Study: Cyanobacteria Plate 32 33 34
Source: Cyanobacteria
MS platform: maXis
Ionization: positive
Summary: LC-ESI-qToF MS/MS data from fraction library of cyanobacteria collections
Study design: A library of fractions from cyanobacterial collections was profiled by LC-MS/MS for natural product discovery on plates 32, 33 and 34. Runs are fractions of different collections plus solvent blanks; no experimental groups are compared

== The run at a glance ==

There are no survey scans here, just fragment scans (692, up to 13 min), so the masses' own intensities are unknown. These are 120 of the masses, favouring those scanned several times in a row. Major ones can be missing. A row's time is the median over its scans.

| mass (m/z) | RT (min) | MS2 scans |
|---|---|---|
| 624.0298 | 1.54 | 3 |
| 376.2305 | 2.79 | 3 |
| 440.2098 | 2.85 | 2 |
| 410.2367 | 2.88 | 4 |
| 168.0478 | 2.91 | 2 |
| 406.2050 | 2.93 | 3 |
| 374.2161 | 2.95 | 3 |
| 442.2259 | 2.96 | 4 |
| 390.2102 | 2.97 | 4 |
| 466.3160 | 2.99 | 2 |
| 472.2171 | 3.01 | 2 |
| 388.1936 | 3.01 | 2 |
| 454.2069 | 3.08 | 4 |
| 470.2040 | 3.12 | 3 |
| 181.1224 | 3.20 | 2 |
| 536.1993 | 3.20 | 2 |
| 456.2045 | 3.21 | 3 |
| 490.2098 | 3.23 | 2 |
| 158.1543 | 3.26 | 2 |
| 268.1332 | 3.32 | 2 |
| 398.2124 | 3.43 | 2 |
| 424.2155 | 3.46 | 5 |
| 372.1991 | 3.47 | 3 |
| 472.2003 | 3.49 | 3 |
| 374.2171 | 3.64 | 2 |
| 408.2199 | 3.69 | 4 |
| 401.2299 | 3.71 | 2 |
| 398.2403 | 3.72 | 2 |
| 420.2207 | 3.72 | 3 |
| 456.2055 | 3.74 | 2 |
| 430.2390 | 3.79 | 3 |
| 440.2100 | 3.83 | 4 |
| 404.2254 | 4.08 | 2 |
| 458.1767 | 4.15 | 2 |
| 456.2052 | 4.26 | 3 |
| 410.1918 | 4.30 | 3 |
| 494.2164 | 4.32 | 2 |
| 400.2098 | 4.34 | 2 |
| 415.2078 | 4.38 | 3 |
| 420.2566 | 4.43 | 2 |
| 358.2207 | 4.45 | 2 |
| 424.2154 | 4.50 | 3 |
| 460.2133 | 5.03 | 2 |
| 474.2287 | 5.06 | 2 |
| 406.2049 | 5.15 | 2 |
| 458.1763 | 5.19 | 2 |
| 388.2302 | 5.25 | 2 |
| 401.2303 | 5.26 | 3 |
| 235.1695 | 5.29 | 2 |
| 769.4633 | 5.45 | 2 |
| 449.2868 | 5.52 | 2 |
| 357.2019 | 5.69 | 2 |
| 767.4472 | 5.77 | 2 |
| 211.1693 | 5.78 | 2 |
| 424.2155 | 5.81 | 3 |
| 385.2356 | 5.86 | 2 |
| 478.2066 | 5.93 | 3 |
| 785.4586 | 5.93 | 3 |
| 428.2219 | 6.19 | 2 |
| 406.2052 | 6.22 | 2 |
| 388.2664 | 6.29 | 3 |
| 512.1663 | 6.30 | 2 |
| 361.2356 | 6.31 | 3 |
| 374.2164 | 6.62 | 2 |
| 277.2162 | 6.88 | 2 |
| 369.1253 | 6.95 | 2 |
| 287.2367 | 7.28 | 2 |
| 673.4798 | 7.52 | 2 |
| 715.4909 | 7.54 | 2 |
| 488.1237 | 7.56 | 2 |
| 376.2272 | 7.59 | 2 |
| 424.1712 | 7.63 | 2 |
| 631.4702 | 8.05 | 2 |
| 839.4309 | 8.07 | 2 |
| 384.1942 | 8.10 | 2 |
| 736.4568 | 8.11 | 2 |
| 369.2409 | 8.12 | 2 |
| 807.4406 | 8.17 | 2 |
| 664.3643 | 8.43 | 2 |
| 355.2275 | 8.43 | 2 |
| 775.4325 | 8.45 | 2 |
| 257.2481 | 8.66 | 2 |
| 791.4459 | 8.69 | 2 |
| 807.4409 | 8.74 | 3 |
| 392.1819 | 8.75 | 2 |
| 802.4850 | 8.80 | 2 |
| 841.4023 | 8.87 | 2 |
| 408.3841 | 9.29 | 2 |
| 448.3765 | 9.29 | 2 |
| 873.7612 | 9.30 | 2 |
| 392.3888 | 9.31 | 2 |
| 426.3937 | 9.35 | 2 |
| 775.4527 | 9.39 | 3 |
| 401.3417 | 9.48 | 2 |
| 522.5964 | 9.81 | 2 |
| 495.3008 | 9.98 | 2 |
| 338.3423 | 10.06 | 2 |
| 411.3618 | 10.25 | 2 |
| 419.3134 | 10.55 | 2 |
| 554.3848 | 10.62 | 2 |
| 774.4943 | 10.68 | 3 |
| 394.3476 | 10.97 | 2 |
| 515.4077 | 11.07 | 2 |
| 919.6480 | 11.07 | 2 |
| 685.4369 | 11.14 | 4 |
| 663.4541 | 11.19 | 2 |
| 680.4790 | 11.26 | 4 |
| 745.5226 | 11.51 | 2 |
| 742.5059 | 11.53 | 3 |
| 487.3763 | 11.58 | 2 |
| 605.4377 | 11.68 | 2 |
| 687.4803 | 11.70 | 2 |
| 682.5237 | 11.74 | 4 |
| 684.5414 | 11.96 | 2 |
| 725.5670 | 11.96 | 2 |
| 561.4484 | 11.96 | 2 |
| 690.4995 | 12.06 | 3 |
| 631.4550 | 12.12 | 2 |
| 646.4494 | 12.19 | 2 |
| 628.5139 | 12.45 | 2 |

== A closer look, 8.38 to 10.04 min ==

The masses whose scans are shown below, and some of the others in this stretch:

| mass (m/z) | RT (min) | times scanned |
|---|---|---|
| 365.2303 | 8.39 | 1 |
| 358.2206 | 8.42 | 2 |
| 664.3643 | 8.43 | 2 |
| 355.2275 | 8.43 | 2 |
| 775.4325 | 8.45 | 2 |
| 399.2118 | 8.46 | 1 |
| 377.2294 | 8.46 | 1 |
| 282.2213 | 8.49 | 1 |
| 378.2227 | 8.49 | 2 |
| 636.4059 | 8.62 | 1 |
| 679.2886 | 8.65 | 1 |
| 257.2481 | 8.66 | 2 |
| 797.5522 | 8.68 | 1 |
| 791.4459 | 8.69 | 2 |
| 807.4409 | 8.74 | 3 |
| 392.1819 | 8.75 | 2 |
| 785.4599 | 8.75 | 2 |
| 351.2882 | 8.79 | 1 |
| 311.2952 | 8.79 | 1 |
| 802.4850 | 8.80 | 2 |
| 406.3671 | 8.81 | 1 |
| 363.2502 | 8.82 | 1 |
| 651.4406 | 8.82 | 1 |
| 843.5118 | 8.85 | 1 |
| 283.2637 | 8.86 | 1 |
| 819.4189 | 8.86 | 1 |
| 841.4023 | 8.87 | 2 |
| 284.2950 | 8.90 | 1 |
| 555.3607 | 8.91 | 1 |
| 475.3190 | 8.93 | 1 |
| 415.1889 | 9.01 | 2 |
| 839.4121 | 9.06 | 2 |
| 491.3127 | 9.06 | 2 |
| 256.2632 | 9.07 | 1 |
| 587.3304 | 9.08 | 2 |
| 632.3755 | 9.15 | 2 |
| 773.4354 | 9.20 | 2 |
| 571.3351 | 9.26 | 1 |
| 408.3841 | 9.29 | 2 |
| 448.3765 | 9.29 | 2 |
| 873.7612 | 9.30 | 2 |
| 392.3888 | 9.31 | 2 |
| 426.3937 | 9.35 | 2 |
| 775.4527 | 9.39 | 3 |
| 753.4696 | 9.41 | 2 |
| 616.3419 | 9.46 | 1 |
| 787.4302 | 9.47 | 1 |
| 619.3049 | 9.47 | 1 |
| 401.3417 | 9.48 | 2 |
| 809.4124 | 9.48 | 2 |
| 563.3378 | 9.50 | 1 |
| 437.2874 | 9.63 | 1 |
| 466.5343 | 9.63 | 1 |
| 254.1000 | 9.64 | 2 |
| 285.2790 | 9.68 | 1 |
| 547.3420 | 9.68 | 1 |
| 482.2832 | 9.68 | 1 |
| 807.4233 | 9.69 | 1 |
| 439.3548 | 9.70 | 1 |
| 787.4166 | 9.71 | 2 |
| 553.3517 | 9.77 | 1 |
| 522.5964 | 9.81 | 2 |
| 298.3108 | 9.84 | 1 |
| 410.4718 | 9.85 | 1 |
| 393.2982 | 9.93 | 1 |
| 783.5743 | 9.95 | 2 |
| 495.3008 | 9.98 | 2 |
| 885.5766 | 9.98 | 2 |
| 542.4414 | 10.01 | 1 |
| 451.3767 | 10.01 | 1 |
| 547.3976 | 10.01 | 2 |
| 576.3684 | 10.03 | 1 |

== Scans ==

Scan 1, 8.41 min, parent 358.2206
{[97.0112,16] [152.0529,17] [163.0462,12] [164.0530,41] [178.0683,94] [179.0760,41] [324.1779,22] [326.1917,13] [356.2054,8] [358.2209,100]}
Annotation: Tentative composition C22H32NOS+.
Structure candidates for C22H31NOS [M+H]+, most likely first: C=CCC(CCC=CC=CCCC=Cc1csc(C2CC2C)n1)OC (in silico) (0.12) | not listed (0.88)
Peaks: 358.2209 = C22H32NOS+ precursor | 326.1917 = C21H28NS+ loss of CH4O | 324.1779 = C21H26NS+ | 179.0760 = C10H13NS+• | 178.0683 = C10H12NS+ | 164.0530 = C9H10NS+ | 152.0529 = C8H10NS+ | 97.0112 = C5H5S+

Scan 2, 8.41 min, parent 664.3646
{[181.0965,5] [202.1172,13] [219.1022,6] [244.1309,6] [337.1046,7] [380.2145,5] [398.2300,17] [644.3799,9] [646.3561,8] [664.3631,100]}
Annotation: Neutral losses: H2O to 646.3561. Formula: undetermined. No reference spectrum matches.

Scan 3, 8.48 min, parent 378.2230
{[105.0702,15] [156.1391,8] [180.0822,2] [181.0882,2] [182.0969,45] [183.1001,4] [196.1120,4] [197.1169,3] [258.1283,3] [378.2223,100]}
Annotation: Tentatively 4-(1-phenylethyl)-N-[4-(1-phenylethyl)phenyl]aniline, CC(c1ccccc1)c1ccc(Nc2ccc(C(C)c3ccccc3)cc2)cc1 (C28H27N, [M+H]+). Likely class: Benzene and substituted derivatives.
Structure candidates for C28H27N [M+H]+, most likely first: 4-(1-phenylethyl)-N-[4-(1-phenylethyl)phenyl]aniline, CC(c1ccccc1)c1ccc(Nc2ccc(C(C)c3ccccc3)cc2)cc1 (0.67) | not listed (0.33)
Peaks: 378.2223 = C28H28N+ precursor | 258.1283 = C19H16N+ | 196.1120 = C14H14N+ | 182.0969 = C13H12N+ | 105.0702 = C8H9+

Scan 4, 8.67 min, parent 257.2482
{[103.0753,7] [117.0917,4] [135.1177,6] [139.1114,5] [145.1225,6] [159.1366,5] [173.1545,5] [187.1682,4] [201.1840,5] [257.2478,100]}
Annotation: Tentative composition C16H33O2+.
Structure candidates for C16H32O2 [M+H]+, most likely first: Methyl pentadecanoate, CCCCCCCCCCCCCCC(=O)OC (0.18) | not listed (0.82)
Peaks: 257.2478 = C16H33O2+ precursor | 201.1840 = C12H25O2+ loss of C4H8 | 187.1682 = C11H23O2+ loss of C5H10 | 173.1545 = C10H21O2+ loss of C6H12 | 145.1225 = C8H17O2+ | 139.1114 = C9H15O+ | 135.1177 = C10H15+ | 117.0917 = C6H13O2+ | 103.0753 = C5H11O2+

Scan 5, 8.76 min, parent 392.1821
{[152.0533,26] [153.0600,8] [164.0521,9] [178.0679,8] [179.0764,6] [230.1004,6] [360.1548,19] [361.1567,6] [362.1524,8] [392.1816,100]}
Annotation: Neutral losses: CH4O to 360.1548. Formula: undetermined. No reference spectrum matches.

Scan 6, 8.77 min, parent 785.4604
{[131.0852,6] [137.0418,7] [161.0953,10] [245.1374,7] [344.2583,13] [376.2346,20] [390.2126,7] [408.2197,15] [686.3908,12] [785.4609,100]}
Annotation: Fragments with one fitting formula: 131.0852 C10H11+. Formula: undetermined. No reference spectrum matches.

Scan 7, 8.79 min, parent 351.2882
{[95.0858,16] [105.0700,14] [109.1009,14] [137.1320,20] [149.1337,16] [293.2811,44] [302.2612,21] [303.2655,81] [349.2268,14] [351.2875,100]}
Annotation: Fragments with one fitting formula: 137.1320 C10H17+, 109.1009 C8H13+, 105.0700 C8H9+, 95.0858 C7H11+. Formula: undetermined. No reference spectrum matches.

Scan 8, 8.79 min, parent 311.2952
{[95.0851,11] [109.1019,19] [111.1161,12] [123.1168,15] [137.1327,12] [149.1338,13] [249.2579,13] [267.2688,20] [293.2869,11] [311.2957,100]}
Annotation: Ion formula C20H39O2+; adduct and structure open.
Structure candidates for C20H40O3 [M+H-H2O]+, most likely first: Glycol stearate, CCCCCCCCCCCCCCCCCC(=O)OCCO (0.14) | not listed (0.86)
Peaks: 311.2957 = C20H39O2+ precursor | 267.2688 = C18H35O+ loss of C2H4O | 249.2579 = C18H33+ loss of C2H6O2 | 137.1327 = C10H17+ | 123.1168 = C9H15+ | 111.1161 = C8H15+ | 109.1019 = C8H13+ | 95.0851 = C7H11+

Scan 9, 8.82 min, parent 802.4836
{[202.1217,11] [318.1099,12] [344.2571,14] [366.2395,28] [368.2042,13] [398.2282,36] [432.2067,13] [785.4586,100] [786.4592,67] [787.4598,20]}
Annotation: Neutral losses: NH3 to 785.4586. Formula: undetermined. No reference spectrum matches.

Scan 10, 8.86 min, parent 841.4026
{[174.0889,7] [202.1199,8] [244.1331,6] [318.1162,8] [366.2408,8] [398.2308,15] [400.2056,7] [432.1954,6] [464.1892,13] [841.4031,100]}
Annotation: Formula: undetermined. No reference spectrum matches.

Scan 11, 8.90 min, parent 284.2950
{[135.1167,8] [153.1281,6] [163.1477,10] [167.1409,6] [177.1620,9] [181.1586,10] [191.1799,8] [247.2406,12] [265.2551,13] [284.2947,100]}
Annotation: Tentative composition C18H38NO+.

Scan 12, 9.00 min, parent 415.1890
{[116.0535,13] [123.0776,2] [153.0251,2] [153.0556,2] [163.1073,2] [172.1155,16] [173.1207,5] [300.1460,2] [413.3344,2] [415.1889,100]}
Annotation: Tentative composition C18H36N2NaOS3+.
Structure candidates for C18H36N2OS3 [M+Na]+, most likely first: CCCCN(CCCC)C(=S)S(=O)C(=S)N(CCCC)CCCC (in silico) (0.16) | not listed (0.84)
Peaks: 415.1889 = C18H36N2NaOS3+ precursor | 300.1460 = C15H26NOS2+ | 172.1155 = C9H18NS+ | 153.0251 = C7H7NOS+• | 123.0776 = C6H12NaO+ | 116.0535 = C5H10NS+

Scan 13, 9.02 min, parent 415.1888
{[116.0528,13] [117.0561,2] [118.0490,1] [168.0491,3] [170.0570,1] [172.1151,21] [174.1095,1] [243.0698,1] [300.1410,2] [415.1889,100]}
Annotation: Tentative composition C18H36N2NaOS3+. This ion alone may not settle the call.
Peaks: 415.1889 = C18H36N2NaOS3+ precursor | 300.1410 = C13H27NNaOS2+ | 172.1151 = C9H18NS+ | 116.0528 = C5H10NS+

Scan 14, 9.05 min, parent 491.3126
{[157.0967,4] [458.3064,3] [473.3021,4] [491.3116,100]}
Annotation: Tentative composition C27H43N2O6+.
Structure candidates for C27H42N2O6 [M+H]+, most likely first: CC(C=CC1OC(CC(N)=O)CC2(CO2)C1C)=CCC1OC(C)C(NC(=O)C=CC(C)O)CC1C (0.26) | CC(C=CC1OC(CC(N)=O)CC2(CO2)C1O)=CCC1OC(C)C(NC(=O)C=CC(C)C)CC1C (0.03) | not listed (0.71)
Peaks: 491.3116 = C27H43N2O6+ precursor | 473.3021 = C27H41N2O5+ loss of H2O | 157.0967 = C7H13N2O2+

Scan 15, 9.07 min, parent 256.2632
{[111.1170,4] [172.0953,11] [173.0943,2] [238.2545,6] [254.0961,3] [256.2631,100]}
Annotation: Tentative composition C16H34NO+.

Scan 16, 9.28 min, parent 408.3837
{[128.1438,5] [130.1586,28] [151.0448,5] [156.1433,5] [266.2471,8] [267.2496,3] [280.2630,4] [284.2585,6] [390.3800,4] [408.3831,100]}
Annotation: Tentative composition C26H50NO2+.
Peaks: 408.3831 = C26H50NO2+ precursor | 284.2585 = C17H34NO2+ | 280.2630 = C18H34NO+ | 266.2471 = C17H32NO+ | 130.1586 = C8H20N+ | 128.1438 = C8H18N+

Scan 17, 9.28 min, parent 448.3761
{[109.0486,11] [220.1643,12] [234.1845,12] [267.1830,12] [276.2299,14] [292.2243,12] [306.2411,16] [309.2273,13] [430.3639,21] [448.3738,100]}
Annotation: Likely formula C26H51NO3 ([M+Na]+, ion C26H51NNaO3+). This ion alone may not settle the call.
Peaks: 448.3738 = C26H51NNaO3+ precursor | 430.3639 = C26H49NNaO2+ loss of H2O | 306.2411 = C17H33NNaO2+ | 292.2243 = C16H31NNaO2+ | 276.2299 = C16H31NNaO+ | 234.1845 = C15H24NO+

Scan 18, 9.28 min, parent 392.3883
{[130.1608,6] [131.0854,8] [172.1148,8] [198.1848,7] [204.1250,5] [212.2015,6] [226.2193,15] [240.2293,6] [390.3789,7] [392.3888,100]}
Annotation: Tentative composition C26H50NO+.

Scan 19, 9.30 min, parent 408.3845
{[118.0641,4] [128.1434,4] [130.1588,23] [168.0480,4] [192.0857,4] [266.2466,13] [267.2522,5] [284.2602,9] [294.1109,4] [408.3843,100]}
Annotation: Tentative composition C26H50NO2+.
Peaks: 408.3843 = C26H50NO2+ precursor | 284.2602 = C17H34NO2+ | 266.2466 = C17H32NO+ | 130.1588 = C8H20N+ | 128.1434 = C8H18N+ | 118.0641 = C8H8N+

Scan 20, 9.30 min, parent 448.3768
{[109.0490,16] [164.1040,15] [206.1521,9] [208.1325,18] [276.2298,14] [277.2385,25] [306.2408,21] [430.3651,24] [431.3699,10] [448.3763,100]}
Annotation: Likely formula C26H51NO3 ([M+Na]+, ion C26H51NNaO3+). This ion alone may not settle the call.
Peaks: 448.3763 = C26H51NNaO3+ precursor | 430.3651 = C26H49NNaO2+ loss of H2O | 306.2408 = C17H33NNaO2+ | 276.2298 = C16H31NNaO+ | 206.1521 = C11H21NNaO+ | 164.1040 = C8H15NNaO+

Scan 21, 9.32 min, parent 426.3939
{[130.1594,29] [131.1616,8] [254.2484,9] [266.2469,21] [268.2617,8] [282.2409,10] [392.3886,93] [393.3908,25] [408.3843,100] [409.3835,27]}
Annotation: Appears at about the same time as scan 17, and the two masses fit one molecule, C26H51NO3, as [M+Na]+ there and [M+H]+ here. The ion is then C26H52NO3+.
Peaks: 408.3843 = C26H50NO2+ loss of H2O | 282.2409 = C17H32NO2+ | 268.2617 = C17H34NO+ | 266.2469 = C17H32NO+ | 254.2484 = C16H32NO+ | 130.1594 = C8H20N+

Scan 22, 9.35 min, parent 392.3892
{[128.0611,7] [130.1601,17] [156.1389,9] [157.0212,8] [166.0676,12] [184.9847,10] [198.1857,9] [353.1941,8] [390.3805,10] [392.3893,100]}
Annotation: Tentative composition C26H50NO+.

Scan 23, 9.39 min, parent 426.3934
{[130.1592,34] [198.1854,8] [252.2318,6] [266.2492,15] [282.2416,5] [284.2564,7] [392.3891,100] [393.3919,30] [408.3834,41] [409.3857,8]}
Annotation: Elutes with scan 17, and the two masses fit one molecule, C26H51NO3, as [M+Na]+ there and [M+H]+ here. That would make the ion C26H52NO3+.

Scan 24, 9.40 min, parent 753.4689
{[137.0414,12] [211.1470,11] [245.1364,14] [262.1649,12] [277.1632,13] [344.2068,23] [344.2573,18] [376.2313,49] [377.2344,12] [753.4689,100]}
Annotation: Formula: undetermined. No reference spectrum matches.

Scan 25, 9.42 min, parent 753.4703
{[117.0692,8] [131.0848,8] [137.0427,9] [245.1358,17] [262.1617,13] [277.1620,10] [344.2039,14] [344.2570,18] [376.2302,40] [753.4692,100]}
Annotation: Fragments with one fitting formula: 131.0848 C10H11+, 117.0692 C9H9+. Formula: undetermined. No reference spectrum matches.

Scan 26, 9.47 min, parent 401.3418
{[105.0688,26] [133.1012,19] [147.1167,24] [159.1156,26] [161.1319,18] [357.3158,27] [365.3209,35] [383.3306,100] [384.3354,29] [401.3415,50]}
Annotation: Ion formula C27H45O2+; adduct and structure open.
Structure candidates, most likely first: alfacalcidol, C=C1C(=CC=C2CCCC3(C)C2CCC3C(C)CCCC(C)C)CC(O)CC1O as [M+H]+ (0.23) | CC(C)CCCC(C)C1CCC2C3C(C=O)=C4CC(O)CCC4(C)C3CCC12C as [M+H]+ (0.11) | 7-Oxocholesterol, CC(C)CCCC(C)C1CCC2C3C(=O)C=C4CC(O)CCC4(C)C3CCC12C as [M+H]+ (0.09) | 7-Dehydrocholesterol 5,6-oxide, CC(C)CCCC(C)C1CCC2C3=CC4OC45CC(O)CCC5(C)C3CCC21C as [M+H]+ (0.07) | cholestan-6-oxo-3,5-diol (LMST01010126), CC(C)CCCC(C)C1CCC2C3CC(=O)C4(O)CC(O)CCC4(C)C3CCC12C as [M+H-H2O]+ (0.05) | not listed (0.45)
Peaks: 401.3415 = C27H45O2+ precursor | 383.3306 = C27H43O+ loss of H2O | 365.3209 = C27H41+ loss of 2 H2O | 357.3158 = C25H41O+ loss of C2H4O | 161.1319 = C12H17+ | 147.1167 = C11H15+ | 133.1012 = C10H13+ | 105.0688 = C8H9+

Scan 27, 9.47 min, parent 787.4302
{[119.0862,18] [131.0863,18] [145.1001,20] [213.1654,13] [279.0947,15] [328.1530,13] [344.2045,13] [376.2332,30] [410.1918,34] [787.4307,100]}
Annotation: Fragments with one fitting formula: 131.0863 C10H11+, 119.0862 C9H11+. Formula: undetermined. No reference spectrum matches.

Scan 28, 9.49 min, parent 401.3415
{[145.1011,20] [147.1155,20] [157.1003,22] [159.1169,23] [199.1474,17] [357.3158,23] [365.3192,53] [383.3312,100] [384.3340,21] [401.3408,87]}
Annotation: Ion formula C27H45O2+; adduct and structure open.
Structure candidates for C27H44O2 [M+H]+, most likely first: alfacalcidol, C=C1C(=CC=C2CCCC3(C)C2CCC3C(C)CCCC(C)C)CC(O)CC1O (0.38) | 7-Oxocholesterol, CC(C)CCCC(C)C1CCC2C3C(=O)C=C4CC(O)CCC4(C)C3CCC12C (0.10) | 7-Dehydrocholesterol 5,6-oxide, CC(C)CCCC(C)C1CCC2C3=CC4OC45CC(O)CCC5(C)C3CCC21C (0.08) | CC(C)CCCC(C)C1CCC2C3C(C=O)=C4CC(O)CCC4(C)C3CCC12C (0.06) | Cholesta-5,7-diene-1,3-diol, CC(C)CCCC(C)C1CCC2C3=CC=C4CC(O)CC(O)C4(C)C3CCC21C (0.06) | not listed (0.32)
Peaks: 401.3408 = C27H45O2+ precursor | 383.3312 = C27H43O+ loss of H2O | 365.3192 = C27H41+ loss of 2 H2O | 357.3158 = C25H41O+ loss of C2H4O | 199.1474 = C15H19+ | 159.1169 = C12H15+ | 157.1003 = C12H13+ | 145.1011 = C11H13+

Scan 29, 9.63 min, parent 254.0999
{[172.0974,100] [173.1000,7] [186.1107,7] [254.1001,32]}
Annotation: Likely formula C10H17NO5 ([M+Na]+, ion C10H17NNaO5+). Likely class: Carboxylic acids and derivatives.
Structure candidates for C10H17NO5 [M+Na]+, most likely first: 2-[acetyl(2-acetyloxyethyl)amino]ethyl acetate, CC(=O)OCCN(CCOC(C)=O)C(C)=O (0.42) | (2-acetamido-3-acetyloxybutyl) acetate, CC(=O)NC(COC(C)=O)C(C)OC(C)=O (0.04) | CC(=O)OCC(COC(C)=O)N(C)C(C)=O (in silico) (0.03) | not listed (0.51)
Peaks: 254.1001 = C10H17NNaO5+ precursor | 172.0974 = C8H14NO3+ loss of C2H3NaO2

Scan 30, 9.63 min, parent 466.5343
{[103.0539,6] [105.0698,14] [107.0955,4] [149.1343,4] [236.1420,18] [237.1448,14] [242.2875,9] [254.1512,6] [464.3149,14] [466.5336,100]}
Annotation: Tentative composition C32H68N+.

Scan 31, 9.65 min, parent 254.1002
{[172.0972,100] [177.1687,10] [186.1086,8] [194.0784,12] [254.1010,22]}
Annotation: Likely formula C10H17NO5 ([M+Na]+, ion C10H17NNaO5+). This scan alone may not settle the call.
Structure candidates for C10H17NO5 [M+Na]+, most likely first: 2-[acetyl(2-acetyloxyethyl)amino]ethyl acetate, CC(=O)OCCN(CCOC(C)=O)C(C)=O (0.28) | CC(=O)OC1CN2CCC(O)C2C(O)C1O (0.05) | (2-acetamido-3-acetyloxy-2-methylpropyl) acetate, CC(=O)NC(C)(COC(C)=O)COC(C)=O (0.04) | CC(=O)OC1CCN2CC(O)C(O)C(O)C12 (0.03) | not listed (0.60)
Peaks: 254.1010 = C10H17NNaO5+ precursor | 194.0784 = C8H13NNaO3+ loss of C2H4O2 | 172.0972 = C8H14NO3+ loss of C2H3NaO2

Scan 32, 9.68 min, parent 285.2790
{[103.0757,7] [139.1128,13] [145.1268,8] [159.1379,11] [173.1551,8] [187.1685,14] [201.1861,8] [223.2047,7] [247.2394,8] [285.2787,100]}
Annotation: Likely formula C18H36O2 ([M+H]+, ion C18H37O2+).
Peaks: 285.2787 = C18H37O2+ precursor | 223.2047 = C15H27O+ | 201.1861 = C12H25O2+ loss of C6H12 | 187.1685 = C11H23O2+ loss of C7H14 | 159.1379 = C9H19O2+ | 139.1128 = C9H15O+ | 103.0757 = C5H11O2+

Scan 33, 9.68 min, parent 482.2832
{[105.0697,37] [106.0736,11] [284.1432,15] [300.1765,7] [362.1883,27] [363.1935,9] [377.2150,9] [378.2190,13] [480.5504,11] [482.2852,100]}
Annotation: [M+H]+ of C36H35N; a weak lead is N,4-bis(1-phenylethyl)-N-[4-(1-phenylethyl)phenyl]aniline, CC(c1ccccc1)c1ccc(N(c2ccc(C(C)c3ccccc3)cc2)C(C)c2ccccc2)cc1 or something close to it.
Structure candidates for C36H35N [M+H]+, most likely first: N,4-bis(1-phenylethyl)-N-[4-(1-phenylethyl)phenyl]aniline, CC(c1ccccc1)c1ccc(N(c2ccc(C(C)c3ccccc3)cc2)C(C)c2ccccc2)cc1 (0.34) | not listed (0.66)
Peaks: 482.2852 = C36H36N+ precursor | 378.2190 = C28H28N+ | 377.2150 = C28H27N+• | 362.1883 = C27H24N+ | 300.1765 = C22H22N+ | 284.1432 = C21H18N+ | 105.0697 = C8H9+

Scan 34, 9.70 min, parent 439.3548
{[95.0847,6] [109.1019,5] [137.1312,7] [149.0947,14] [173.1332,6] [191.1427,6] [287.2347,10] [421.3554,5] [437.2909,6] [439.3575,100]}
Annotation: Tentative composition C30H47O2+. This scan alone may not settle the call.

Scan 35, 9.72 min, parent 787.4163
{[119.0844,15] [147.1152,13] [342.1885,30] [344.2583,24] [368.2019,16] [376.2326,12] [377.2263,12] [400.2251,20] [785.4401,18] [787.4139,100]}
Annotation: Formula: undetermined. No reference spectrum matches.

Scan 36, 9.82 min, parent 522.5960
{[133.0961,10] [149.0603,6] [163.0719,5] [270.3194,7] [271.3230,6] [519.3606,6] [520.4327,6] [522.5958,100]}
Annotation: Ion formula C36H76N+; adduct and structure open. This scan alone may not settle the call.

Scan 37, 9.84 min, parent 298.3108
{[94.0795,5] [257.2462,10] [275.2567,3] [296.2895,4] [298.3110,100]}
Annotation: Ion formula C19H40NO+; adduct and structure open.

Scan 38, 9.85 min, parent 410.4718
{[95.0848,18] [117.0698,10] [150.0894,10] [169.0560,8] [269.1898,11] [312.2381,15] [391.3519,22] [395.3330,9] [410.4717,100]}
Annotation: Tentative composition C28H60N+. This scan alone may not settle the call.

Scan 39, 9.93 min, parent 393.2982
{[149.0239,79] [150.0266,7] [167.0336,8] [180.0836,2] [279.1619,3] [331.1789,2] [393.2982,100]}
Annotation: Likely formula C22H42O4 ([M+Na]+, ion C22H42NaO4+).

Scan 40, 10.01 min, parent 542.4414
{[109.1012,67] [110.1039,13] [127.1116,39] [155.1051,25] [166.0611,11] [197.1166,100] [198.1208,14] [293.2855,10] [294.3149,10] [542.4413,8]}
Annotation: Tentative composition C31H60NO6+.
Peaks: 542.4413 = C31H60NO6+ precursor | 294.3149 = C20H40N+ | 293.2855 = C20H37O+ | 197.1166 = C11H17O3+ | 127.1116 = C8H15O+ | 109.1012 = C8H13+

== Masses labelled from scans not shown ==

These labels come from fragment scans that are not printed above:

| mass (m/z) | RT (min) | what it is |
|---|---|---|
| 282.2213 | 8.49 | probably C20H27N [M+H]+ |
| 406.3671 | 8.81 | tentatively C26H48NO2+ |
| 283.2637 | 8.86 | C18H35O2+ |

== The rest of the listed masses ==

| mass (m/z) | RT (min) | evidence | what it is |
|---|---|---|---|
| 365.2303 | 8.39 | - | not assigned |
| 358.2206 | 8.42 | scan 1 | tentatively C22H32NOS+ |
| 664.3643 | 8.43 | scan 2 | not assigned |
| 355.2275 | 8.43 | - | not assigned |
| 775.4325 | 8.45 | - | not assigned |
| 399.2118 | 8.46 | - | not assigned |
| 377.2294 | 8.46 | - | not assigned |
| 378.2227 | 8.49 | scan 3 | tentatively 4-(1-phenylethyl)-N-[4-(1-phenylethyl)phenyl]aniline, C28H27N [M+H]+, usually a lab contaminant |
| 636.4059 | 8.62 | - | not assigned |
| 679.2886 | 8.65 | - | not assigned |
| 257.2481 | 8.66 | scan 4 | tentatively C16H33O2+ |
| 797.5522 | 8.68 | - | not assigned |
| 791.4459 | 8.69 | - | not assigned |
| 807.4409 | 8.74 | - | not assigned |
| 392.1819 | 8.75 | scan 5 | not assigned |
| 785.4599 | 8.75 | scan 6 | not assigned |
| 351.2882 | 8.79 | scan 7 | not assigned |
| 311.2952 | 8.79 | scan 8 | C20H39O2+ |
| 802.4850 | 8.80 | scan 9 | not assigned |
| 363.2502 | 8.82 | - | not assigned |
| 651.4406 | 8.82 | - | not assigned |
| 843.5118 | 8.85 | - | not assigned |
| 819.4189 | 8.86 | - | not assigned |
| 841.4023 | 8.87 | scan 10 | not assigned |
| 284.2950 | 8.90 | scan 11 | tentatively C18H38NO+ |
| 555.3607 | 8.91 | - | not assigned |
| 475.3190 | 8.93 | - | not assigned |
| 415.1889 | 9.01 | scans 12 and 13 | tentatively C18H36N2NaOS3+ |
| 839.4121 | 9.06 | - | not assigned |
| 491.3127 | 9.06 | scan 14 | tentatively C27H43N2O6+ |
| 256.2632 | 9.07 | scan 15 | tentatively C16H34NO+ |
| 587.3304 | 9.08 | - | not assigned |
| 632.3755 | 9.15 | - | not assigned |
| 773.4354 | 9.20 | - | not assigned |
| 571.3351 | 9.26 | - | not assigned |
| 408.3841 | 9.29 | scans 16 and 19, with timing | probably [M+H-H2O]+ of the molecule that gives 426.3937 (C26H51NO3) |
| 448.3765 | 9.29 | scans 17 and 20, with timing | probably [M+Na]+ of the molecule that gives 426.3937 (C26H51NO3) |
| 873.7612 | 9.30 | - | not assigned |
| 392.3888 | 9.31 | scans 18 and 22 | tentatively C26H50NO+ |
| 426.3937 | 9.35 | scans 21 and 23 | probably C26H51NO3 [M+H]+ |
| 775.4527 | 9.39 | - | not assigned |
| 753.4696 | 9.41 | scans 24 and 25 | not assigned |
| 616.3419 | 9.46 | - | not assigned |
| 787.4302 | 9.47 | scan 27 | not assigned |
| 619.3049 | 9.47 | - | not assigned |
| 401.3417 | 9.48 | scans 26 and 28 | C27H45O2+ |
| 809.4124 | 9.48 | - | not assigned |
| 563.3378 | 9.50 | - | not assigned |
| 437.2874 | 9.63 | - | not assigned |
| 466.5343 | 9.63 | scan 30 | tentatively C32H68N+ |
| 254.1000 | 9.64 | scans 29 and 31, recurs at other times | probably C10H17NO5 [M+Na]+ (perhaps background, or a peak's tail) |
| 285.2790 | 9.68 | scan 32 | probably C18H36O2 [M+H]+ |
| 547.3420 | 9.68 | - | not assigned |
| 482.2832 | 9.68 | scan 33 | tentatively N,4-bis(1-phenylethyl)-N-[4-(1-phenylethyl)phenyl]aniline or an isomer, C36H35N [M+H]+, usually a lab contaminant |
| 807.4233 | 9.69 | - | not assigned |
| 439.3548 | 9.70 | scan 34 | tentatively C30H47O2+ |
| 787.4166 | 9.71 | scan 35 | not assigned |
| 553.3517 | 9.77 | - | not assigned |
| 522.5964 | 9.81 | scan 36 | probably C36H76N+ |
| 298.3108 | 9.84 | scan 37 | probably C19H40NO+ |
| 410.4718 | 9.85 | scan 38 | tentatively C28H60N+ |
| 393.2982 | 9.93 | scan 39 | probably C22H42O4 [M+Na]+ |
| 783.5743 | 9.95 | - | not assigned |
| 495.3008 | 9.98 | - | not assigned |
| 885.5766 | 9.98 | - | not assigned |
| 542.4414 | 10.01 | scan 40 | tentatively C31H60NO6+ |
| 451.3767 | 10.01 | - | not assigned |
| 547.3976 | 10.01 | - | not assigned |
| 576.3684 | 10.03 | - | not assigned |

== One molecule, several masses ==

- At 9.35 min, 3 masses probably come from one molecule, C26H51NO3: 426.3937 [M+H]+, 448.3765 [M+Na]+ and 408.3841 [M+H-H2O]+.